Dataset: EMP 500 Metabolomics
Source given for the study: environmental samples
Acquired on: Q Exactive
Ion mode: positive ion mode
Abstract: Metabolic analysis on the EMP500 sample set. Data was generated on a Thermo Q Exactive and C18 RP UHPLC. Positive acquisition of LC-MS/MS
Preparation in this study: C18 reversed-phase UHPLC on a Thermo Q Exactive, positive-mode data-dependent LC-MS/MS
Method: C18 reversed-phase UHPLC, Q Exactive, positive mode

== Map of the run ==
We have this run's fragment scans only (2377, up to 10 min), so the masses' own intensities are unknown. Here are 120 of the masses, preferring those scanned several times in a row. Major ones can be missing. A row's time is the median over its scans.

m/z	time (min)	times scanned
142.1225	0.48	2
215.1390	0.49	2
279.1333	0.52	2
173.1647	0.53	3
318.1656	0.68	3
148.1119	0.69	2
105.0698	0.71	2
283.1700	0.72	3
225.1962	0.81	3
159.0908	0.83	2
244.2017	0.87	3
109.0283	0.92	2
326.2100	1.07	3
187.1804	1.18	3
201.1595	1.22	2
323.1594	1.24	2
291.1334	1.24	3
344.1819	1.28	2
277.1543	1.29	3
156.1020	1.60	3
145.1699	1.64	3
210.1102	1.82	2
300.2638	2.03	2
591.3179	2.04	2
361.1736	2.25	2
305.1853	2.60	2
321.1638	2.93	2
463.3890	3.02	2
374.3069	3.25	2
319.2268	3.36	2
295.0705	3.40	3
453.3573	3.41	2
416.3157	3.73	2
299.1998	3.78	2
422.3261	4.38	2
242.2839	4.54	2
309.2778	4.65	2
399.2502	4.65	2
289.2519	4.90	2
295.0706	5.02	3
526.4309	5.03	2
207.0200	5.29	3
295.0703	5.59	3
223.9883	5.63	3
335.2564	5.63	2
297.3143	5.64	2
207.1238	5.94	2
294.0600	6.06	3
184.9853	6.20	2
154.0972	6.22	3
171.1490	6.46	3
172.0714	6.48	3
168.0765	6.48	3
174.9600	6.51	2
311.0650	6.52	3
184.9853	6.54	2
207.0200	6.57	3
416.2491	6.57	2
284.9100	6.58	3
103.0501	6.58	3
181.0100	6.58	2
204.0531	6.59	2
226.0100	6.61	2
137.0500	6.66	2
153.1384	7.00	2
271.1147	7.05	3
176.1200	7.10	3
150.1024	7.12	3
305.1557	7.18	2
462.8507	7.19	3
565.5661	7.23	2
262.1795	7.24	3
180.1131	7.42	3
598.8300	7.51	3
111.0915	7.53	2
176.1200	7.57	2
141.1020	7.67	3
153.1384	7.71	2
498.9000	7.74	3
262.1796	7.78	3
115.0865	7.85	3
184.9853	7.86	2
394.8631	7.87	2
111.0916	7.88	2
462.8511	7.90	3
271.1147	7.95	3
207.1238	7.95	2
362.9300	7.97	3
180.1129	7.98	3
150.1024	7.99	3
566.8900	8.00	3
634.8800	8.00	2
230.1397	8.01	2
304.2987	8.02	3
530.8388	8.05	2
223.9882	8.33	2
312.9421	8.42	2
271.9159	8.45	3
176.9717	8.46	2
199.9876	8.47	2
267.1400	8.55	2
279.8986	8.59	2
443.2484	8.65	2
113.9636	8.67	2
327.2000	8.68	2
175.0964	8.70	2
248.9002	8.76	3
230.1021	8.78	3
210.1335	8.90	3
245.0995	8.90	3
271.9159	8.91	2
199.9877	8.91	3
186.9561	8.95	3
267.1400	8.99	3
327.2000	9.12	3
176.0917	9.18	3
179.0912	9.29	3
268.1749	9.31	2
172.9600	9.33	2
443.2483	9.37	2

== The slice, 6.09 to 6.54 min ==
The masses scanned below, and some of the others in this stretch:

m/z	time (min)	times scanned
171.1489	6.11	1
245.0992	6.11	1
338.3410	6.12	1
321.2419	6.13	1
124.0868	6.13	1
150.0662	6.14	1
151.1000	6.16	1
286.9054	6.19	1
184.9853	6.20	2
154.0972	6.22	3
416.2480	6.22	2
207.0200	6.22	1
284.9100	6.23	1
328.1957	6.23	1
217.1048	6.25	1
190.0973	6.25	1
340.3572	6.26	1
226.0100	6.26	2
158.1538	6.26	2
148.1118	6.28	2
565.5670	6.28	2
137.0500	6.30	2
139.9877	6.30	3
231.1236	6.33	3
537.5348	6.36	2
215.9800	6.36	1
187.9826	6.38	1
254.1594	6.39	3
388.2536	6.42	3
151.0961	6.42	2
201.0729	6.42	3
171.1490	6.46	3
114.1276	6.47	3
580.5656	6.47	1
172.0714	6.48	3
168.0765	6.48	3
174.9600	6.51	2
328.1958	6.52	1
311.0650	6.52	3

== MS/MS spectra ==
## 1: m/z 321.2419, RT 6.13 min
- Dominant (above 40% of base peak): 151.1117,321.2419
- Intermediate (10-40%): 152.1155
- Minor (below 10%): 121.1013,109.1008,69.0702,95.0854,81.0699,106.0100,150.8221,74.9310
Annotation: C20H33O3+; most likely C20H32O3 as [M+H]+. No structure assigned.
Candidates for C20H32O3 [M+H]+, with the chance of each:
11-(3,4-dimethyl-5-propylfuran-2-yl)undec-10-enoic acid, CCCc1oc(C=CCCCCCCCCC(=O)O)c(C)c1C: 0.40
something else: 0.60
Fragment ions:
121.1013 = C9H13+
151.1117 = C10H15O+
321.2419 = C20H33O3+ precursor

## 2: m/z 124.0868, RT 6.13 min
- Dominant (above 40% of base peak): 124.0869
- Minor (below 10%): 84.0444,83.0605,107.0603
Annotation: Ion formula C6H10N3+; adduct and structure open.

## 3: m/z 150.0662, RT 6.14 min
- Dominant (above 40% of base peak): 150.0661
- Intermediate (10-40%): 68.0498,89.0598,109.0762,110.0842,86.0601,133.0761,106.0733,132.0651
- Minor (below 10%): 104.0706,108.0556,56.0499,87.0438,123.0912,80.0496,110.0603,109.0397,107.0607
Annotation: Tentative composition C7H8N3O+. This scan alone may not settle the call.

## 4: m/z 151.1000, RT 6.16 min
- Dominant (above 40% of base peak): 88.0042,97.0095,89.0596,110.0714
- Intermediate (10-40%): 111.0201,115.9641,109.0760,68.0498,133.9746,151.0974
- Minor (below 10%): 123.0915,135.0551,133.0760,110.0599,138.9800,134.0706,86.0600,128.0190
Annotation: Fragments with one fitting formula: 86.0600 C4H8NO+, 68.0498 C4H6N+. No confident formula. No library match.

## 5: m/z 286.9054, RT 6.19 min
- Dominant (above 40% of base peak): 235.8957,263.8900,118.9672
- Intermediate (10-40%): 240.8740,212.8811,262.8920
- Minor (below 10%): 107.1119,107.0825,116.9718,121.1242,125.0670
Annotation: Reads as inorganic or metal-containing ion.

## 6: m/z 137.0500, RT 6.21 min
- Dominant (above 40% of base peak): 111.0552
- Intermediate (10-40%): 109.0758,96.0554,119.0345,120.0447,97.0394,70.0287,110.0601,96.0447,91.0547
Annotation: No confident formula. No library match.

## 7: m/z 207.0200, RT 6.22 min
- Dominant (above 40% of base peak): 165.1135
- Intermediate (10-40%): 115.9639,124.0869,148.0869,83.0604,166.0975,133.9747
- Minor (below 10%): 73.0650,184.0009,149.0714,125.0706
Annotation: No confident formula. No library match.

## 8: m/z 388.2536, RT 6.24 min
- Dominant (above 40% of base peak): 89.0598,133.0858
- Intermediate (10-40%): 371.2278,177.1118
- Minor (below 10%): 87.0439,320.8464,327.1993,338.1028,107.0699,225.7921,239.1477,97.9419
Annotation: Best structure, with high confidence: Octaethylene glycol, OCCOCCOCCOCCOCCOCCOCCOCCO (C16H34O9, [M+NH4]+).
Candidates for C16H34O9 [M+NH4]+, with the chance of each:
Octaethylene glycol, OCCOCCOCCOCCOCCOCCOCCOCCO: 0.90
something else: 0.10
Fragment ions:
87.0439 = C4H7O2+
89.0598 = C4H9O2+ (piece *CCOCCO)
133.0858 = C6H13O3+ (piece *CCOCCOCCO)
177.1118 = C8H17O4+ (piece *CCOCCOCCOCCO)
371.2278 = C16H35O9+ loss of NH3

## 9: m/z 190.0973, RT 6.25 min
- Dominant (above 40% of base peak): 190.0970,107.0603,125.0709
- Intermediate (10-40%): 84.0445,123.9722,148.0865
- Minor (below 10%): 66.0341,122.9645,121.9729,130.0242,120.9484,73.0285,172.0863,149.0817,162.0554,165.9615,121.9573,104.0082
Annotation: C10H12N3O+; most likely C10H11N3O as [M+H]+. No structure assigned.
Candidates for C10H11N3O [M+H]+, with the chance of each:
Cc1cc(C)n2c(=O)cc(C)nc2n1 (in silico): 0.20
something else: 0.80
Fragment ions:
66.0341 = C4H4N+
84.0445 = C4H6NO+
107.0603 = C6H7N2+ loss of C4H5NO
125.0709 = C6H9N2O+ loss of C4H3N
148.0865 = C8H10N3+ loss of C2H2O
172.0863 = C10H10N3+ loss of H2O
190.0970 = C10H12N3O+ precursor

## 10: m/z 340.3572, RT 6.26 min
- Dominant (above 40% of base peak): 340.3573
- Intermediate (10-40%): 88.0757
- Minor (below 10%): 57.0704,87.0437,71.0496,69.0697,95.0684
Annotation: C22H46NO+; most likely C22H45NO as [M+H]+. No structure assigned.
Candidates for C22H45NO [M+H]+, with the chance of each:
N-octadecylbutanamide, CCCCCCCCCCCCCCCCCCNC(=O)CCC: 0.47
2-methyl-N-octadecylpropanamide, CCCCCCCCCCCCCCCCCCNC(=O)C(C)C: 0.04
something else: 0.49
Fragment ions:
57.0704 = C4H9+
69.0697 = C5H9+
71.0496 = C4H7O+
88.0757 = C4H10NO+
340.3573 = C22H46NO+ precursor

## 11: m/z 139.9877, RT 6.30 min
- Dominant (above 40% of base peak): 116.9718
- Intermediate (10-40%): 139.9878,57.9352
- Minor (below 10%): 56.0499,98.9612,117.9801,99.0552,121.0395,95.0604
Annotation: Reads as inorganic or metal-containing ion. This scan alone may not settle the call.

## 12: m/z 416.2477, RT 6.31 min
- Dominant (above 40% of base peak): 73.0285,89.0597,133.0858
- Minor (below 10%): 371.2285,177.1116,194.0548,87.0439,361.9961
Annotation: C17H38NO10+; most likely C17H34O10 as [M+NH4]+. No structure assigned.
Candidates for C17H34O10 [M+NH4]+, with the chance of each:
O=COCCOCCOCCOCCOCCOCCOCCOCCO (in silico): 0.21
something else: 0.79
Fragment ions:
73.0285 = C3H5O2+
87.0439 = C4H7O2+
89.0597 = C4H9O2+
133.0858 = C6H13O3+
177.1116 = C8H17O4+
371.2285 = C16H35O9+ loss of CH3NO

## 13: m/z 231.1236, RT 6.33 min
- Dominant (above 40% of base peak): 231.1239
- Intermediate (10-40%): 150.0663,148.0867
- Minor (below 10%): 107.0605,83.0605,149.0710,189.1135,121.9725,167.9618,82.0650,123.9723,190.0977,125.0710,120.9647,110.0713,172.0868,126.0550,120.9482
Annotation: C12H15N4O+; most likely C12H14N4O as [M+H]+. No structure assigned.
Candidates for C12H14N4O [M+H]+, with the chance of each:
Cc1cc(-n2c(C)nc(C)cc2=O)nc(C)n1 (in silico): 0.06
Cc1cc(N2N=C(C3CC3)CC2=O)nc(C)n1: 0.04
something else: 0.90
Fragment ions:
82.0650 = C5H8N+
83.0605 = C4H7N2+
107.0605 = C6H7N2+
110.0713 = C5H8N3+
125.0710 = C6H9N2O+
148.0867 = C8H10N3+ loss of C4H5NO
149.0710 = C8H9N2O+ loss of C4H6N2
150.0663 = C7H8N3O+ loss of C5H7N
172.0868 = C10H10N3+ loss of C2H5NO
189.1135 = C10H13N4+ loss of C2H2O
190.0977 = C10H12N3O+ loss of C2H3N
231.1239 = C12H15N4O+ precursor

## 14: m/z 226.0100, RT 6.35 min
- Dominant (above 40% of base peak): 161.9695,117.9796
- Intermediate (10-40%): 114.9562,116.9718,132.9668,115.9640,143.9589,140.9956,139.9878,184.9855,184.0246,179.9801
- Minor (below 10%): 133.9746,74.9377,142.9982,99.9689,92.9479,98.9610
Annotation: Reads as inorganic or metal-containing ion.

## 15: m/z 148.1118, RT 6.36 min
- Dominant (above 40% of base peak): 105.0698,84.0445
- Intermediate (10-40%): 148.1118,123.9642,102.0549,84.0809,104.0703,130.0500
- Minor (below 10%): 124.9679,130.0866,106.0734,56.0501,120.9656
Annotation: Tentative composition C10H14N+.
Candidates for C10H13N [M+H]+, with the chance of each:
N-(2-phenylethyl)ethanimine, CC=NCCc1ccccc1: 0.14
1-(2-phenylethyl)aziridine, c1ccc(CCN2CC2)cc1: 0.07
something else: 0.79
Fragment ions:
84.0809 = C5H10N+ loss of C5H4
105.0698 = C8H9+ loss of C2H5N
148.1118 = C10H14N+ precursor

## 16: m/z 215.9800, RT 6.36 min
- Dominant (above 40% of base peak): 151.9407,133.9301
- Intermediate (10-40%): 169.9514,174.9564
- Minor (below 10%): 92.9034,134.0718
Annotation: Reads as inorganic or metal-containing ion.

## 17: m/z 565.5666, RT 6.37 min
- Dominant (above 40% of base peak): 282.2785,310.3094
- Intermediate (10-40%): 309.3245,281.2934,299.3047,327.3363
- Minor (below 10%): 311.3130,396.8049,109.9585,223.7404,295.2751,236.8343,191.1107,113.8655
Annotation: [M+H]+ of C36H72N2O2; probably N-[2-(hexadecanoylamino)ethyl]octadecanamide, CCCCCCCCCCCCCCCCCC(=O)NCCNC(=O)CCCCCCCCCCCCCCC or a near isomer. Class: Fatty Acyls.
Fragment ions:
282.2785 = C18H36NO+
299.3047 = C18H39N2O+
310.3094 = C20H40NO+
327.3363 = C20H43N2O+

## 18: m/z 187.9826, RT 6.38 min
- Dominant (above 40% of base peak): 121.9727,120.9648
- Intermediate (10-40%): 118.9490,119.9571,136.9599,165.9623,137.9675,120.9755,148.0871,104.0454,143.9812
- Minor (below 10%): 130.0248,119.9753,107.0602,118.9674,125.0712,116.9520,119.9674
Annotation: Reads as inorganic or metal-containing ion.

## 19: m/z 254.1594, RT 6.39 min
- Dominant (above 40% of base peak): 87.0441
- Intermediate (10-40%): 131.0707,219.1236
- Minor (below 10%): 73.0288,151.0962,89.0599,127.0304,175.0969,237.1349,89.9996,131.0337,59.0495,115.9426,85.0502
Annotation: Ion formula C10H24NO6+; adduct and structure open.
Fragment ions:
73.0288 = C3H5O2+
87.0441 = C4H7O2+
131.0707 = C6H11O3+
219.1236 = C10H19O5+ loss of H2O + NH3

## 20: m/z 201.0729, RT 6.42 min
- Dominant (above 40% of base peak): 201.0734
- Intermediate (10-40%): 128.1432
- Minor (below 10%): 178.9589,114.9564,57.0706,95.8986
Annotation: Fragments with one fitting formula: 57.0706 C4H9+. No confident formula. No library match.

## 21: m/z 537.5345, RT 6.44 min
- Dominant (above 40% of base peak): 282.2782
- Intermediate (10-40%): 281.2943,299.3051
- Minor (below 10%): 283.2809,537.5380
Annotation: Tentatively N-[2-(hexadecanoylamino)ethyl]hexadecanamide, CCCCCCCCCCCCCCCC(=O)NCCNC(=O)CCCCCCCCCCCCCCC or a related isomer (C34H68N2O2, [M+H]+). Class: Fatty Acyls.
Fragment ions:
281.2943 = C18H37N2+
282.2782 = C18H36NO+
299.3051 = C18H39N2O+
537.5380 = C34H69N2O2+ precursor

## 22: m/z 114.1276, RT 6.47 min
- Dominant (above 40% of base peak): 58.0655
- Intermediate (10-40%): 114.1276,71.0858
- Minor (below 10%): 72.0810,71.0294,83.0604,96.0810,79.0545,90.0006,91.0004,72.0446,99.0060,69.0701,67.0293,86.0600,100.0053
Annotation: C7H16N+; most likely C7H15N as [M+H]+. No structure assigned.
Fragment ions:
58.0655 = C3H8N+ loss of C4H8
71.0858 = C5H11+ loss of C2H5N
72.0810 = C4H10N+ loss of C3H6
114.1276 = C7H16N+ precursor

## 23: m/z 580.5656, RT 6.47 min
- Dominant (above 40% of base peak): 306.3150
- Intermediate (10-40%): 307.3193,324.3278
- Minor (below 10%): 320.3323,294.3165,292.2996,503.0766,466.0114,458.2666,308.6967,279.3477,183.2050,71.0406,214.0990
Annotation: A weak lead: Cer 37:1;O2, C37H73NO3, [M+H]+.
Fragment ions:
292.2996 = C20H38N+
294.3165 = C20H40N+
306.3150 = C21H40N+
320.3323 = C22H42N+
324.3278 = C21H42NO+

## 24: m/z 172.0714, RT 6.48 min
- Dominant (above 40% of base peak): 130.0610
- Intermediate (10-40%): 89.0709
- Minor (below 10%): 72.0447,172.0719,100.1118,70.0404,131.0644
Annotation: C6H10N3O3+; most likely C6H9N3O3 as [M+H]+. No structure assigned.
Candidates for C6H9N3O3 [M+H]+, with the chance of each:
1-[2-(nitromethylidene)imidazolidin-1-yl]ethanone, CC(=O)N1CCNC1=C[N+](=O)[O-]: 0.11
something else: 0.89
Fragment ions:
72.0447 = C3H6NO+
89.0709 = C3H9N2O+ loss of C3HNO2
130.0610 = C4H8N3O2+ loss of C2H2O
172.0719 = C6H10N3O3+ precursor

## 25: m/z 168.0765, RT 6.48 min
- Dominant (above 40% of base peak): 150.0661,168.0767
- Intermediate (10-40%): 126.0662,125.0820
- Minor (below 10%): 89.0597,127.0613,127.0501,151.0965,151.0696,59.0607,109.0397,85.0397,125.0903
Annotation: C7H10N3O2+; most likely C7H9N3O2 as [M+H]+. No structure assigned.
Candidates for C7H9N3O2 [M+H]+, with the chance of each:
N-(6-methoxypyrimidin-4-yl)acetamide, COc1cc(NC(C)=O)ncn1: 0.06
CC(=O)c1c(N)nc(C)[nH]c1=O (in silico): 0.04
N-(2-methyl-6-oxo-1H-pyrimidin-4-yl)acetamide, CC(=O)Nc1cc(=O)[nH]c(C)n1 (in silico): 0.03
something else: 0.87
Fragment ions:
126.0662 = C5H8N3O+ loss of C2H2O
127.0501 = C5H7N2O2+ loss of C2H3N
150.0661 = C7H8N3O+ loss of H2O
168.0767 = C7H10N3O2+ precursor

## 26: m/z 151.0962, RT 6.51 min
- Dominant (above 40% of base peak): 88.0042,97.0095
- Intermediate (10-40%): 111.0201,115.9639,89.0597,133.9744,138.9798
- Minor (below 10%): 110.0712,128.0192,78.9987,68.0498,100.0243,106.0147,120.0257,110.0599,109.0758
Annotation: Ion formula C6H15O4+; adduct and structure open. Some main peaks are unassigned, so the spectrum may be mixed.

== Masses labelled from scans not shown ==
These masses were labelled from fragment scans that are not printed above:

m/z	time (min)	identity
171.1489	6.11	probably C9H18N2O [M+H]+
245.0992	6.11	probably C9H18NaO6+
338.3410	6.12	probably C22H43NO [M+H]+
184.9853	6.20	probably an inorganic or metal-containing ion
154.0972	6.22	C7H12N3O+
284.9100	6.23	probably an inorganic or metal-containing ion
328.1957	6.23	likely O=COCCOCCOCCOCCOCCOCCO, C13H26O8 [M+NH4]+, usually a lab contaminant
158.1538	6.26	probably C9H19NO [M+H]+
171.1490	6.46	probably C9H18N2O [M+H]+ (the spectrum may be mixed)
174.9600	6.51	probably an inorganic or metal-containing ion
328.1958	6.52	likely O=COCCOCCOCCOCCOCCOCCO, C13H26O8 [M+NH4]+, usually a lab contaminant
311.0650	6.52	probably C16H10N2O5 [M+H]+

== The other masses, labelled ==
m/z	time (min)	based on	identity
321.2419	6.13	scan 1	probably C20H32O3 [M+H]+
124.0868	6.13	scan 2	probably C6H10N3+
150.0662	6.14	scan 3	tentatively C7H8N3O+
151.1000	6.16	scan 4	unlabelled
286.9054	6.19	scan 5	probably an inorganic or metal-containing ion
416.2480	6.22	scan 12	probably C17H34O10 [M+NH4]+
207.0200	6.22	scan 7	unlabelled
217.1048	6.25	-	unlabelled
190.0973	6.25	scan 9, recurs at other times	probably C10H11N3O [M+H]+ (perhaps background, or a peak's tail)
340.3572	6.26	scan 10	probably C22H45NO [M+H]+
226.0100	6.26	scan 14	probably an inorganic or metal-containing ion
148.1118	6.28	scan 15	tentatively C10H14N+
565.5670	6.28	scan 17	likely N-[2-(hexadecanoylamino)ethyl]octadecanamide or an isomer, C36H72N2O2 [M+H]+, usually a lab contaminant
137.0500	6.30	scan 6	unlabelled
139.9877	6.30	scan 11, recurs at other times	probably an inorganic or metal-containing ion (perhaps background, or a peak's tail)
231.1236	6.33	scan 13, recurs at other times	probably C12H14N4O [M+H]+ (perhaps background, or a peak's tail)
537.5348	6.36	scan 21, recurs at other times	tentatively N-[2-(hexadecanoylamino)ethyl]hexadecanamide or an isomer, C34H68N2O2 [M+H]+, usually a lab contaminant (perhaps background, or a peak's tail)
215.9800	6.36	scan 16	probably an inorganic or metal-containing ion
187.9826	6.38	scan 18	probably an inorganic or metal-containing ion
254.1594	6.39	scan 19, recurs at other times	C10H24NO6+ (perhaps background, or a peak's tail)
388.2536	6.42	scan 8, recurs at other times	Octaethylene glycol, C16H34O9 [M+NH4]+, usually a lab contaminant (perhaps background, or a peak's tail)
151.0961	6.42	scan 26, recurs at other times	probably C6H15O4+ (the spectrum may be mixed) (perhaps background, or a peak's tail)
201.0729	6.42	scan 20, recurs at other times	unlabelled (perhaps background, or a peak's tail)
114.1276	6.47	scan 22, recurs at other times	probably C7H15N [M+H]+ (perhaps background, or a peak's tail)
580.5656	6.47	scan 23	tentatively Cer 37:1;O2, C37H73NO3 [M+H]+
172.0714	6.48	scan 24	probably C6H9N3O3 [M+H]+
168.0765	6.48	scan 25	probably C7H9N3O2 [M+H]+